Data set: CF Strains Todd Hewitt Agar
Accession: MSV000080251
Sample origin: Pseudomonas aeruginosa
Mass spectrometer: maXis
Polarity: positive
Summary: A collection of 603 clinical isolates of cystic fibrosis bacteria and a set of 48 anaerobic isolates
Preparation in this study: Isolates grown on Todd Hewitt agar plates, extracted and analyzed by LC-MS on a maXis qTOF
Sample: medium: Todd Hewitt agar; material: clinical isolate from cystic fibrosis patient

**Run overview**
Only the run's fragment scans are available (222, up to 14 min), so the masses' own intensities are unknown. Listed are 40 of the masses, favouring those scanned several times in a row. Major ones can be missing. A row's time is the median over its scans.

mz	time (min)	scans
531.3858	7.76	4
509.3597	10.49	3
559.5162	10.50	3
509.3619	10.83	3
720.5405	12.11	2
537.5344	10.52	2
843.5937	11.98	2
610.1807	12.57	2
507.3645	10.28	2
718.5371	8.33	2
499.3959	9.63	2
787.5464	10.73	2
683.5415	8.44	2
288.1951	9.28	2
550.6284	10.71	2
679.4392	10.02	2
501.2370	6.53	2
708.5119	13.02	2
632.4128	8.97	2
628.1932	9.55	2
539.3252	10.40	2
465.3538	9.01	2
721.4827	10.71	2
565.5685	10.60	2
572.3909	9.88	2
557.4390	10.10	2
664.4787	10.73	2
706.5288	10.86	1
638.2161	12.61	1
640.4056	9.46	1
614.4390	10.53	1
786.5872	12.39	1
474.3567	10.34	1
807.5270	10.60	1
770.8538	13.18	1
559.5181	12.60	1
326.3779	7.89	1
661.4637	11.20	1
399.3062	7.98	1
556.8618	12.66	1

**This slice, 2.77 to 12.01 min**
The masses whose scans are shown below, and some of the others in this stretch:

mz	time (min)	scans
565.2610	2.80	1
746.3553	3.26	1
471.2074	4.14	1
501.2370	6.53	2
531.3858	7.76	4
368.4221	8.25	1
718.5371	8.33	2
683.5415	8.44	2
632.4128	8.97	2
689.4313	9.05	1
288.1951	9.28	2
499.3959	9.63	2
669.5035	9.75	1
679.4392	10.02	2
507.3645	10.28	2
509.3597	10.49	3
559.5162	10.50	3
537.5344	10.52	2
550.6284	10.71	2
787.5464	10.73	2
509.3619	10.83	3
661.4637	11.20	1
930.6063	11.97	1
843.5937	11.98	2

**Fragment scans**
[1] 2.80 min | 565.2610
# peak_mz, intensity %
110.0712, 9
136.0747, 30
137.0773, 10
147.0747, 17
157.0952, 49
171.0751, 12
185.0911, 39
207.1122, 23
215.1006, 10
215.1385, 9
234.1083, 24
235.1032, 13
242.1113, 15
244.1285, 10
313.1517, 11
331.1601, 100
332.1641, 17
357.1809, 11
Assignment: C25H37N6O9+; most likely C25H36N6O9 as [M+H]+. No structure assigned. Estimated probability 0.80. Class: Polypeptides.
Ranked candidates for C25H36N6O9 [M+H]+: CC(N)C(=O)NC(Cc1ccc(O)cc1)C(=O)N1CCCC1C(=O)NC(CO)C(=O)NCC(=O)NC(C)C(=O)O (in silico) (0.11); other (0.89)
Assigned peaks: 110.0712 = C5H8N3+; 136.0747 = C8H10NO+; 171.0751 = C7H11N2O3+; 185.0911 = C8H13N2O3+; 207.1122 = C11H15N2O2+; 215.1385 = C10H19N2O3+; 234.1083 = C8H16N3O5+; 235.1032 = C7H15N4O5+; 244.1285 = C10H18N3O4+; 331.1601 = C13H23N4O6+; 357.1809 = C20H25N2O4+

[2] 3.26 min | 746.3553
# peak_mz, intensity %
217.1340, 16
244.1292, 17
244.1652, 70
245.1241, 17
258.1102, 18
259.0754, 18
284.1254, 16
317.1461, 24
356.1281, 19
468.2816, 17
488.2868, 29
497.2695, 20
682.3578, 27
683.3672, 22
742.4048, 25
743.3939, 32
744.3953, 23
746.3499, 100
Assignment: Tentative composition C35H52N7O9S+. This spectrum alone may not be enough to confirm it. Estimated probability 0.61.
Ranked candidates for C35H51N7O9S [M+H]+: CS(=O)CCC(NC(=O)C1CCC(=O)N1)C(=O)N1CCCC1C(=O)NC(Cc1ccccc1)C(=O)N1CCCC1C(=O)NC(CCCCN)C(=O)O (in silico) (0.10); other (0.90)
Assigned peaks: 217.1340 = C13H17N2O+; 244.1652 = C11H22N3O3+; 245.1241 = C9H17N4O4+; 746.3499 = C35H52N7O9S+ (precursor)

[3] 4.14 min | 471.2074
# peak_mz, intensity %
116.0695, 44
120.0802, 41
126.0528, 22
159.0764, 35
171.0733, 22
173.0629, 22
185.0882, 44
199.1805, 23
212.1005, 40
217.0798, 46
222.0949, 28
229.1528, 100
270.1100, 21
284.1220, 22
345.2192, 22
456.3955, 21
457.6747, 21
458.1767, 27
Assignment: Fragments with one fitting formula: 120.0802 C8H10N+, 116.0695 C5H10NO2+. No confident formula. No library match.

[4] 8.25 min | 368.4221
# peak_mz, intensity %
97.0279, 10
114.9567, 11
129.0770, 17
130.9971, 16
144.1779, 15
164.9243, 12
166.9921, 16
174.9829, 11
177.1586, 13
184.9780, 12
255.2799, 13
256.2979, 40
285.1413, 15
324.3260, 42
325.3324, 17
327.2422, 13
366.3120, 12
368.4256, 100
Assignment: Tentative composition C25H54N+. A better scan would help confirm this. Much of the strong signal is not assigned to this ion.

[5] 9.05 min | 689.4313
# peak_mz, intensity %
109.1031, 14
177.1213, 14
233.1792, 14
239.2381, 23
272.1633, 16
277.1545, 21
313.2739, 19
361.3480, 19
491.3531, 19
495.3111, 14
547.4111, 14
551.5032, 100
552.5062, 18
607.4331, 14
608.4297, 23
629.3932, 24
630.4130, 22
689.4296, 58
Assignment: No confident formula. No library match.

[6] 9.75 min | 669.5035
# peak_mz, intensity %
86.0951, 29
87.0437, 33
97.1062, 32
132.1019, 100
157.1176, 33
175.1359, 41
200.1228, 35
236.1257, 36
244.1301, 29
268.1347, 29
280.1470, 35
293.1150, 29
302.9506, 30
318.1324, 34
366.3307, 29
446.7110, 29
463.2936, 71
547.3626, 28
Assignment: Fragments with one fitting formula: 87.0437 C4H7O2+, 86.0951 C5H12N+. No confident formula. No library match.

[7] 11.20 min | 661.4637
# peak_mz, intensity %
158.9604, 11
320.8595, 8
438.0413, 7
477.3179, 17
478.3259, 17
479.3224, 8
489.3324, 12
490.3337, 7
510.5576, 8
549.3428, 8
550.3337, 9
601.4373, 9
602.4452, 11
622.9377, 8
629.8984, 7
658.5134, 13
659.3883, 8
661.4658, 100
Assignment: Tentative composition C37H66NaO8+.

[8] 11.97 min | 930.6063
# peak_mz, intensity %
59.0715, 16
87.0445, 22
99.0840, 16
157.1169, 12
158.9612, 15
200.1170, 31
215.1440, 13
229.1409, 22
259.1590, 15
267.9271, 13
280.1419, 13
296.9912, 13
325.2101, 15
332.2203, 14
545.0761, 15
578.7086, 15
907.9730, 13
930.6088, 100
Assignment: Tentative composition C49H89NO13P+.

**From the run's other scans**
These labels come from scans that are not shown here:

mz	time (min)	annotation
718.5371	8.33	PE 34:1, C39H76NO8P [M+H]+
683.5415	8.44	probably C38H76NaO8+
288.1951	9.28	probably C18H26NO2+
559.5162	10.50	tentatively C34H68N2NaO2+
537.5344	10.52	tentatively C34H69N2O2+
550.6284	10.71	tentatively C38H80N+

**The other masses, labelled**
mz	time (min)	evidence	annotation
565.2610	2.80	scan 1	probably C25H36N6O9 [M+H]+
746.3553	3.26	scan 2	tentatively C35H52N7O9S+
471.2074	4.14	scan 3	unknown
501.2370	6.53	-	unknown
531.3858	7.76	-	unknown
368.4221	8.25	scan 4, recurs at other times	tentatively C25H54N+ (the spectrum may be mixed) (perhaps background, or a peak's tail)
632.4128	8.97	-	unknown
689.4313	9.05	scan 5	unknown
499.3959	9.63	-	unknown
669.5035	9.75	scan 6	unknown
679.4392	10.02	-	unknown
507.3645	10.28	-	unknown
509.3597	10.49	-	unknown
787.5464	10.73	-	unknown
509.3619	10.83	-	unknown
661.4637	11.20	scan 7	tentatively C37H66NaO8+
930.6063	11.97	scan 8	tentatively C49H89NO13P+
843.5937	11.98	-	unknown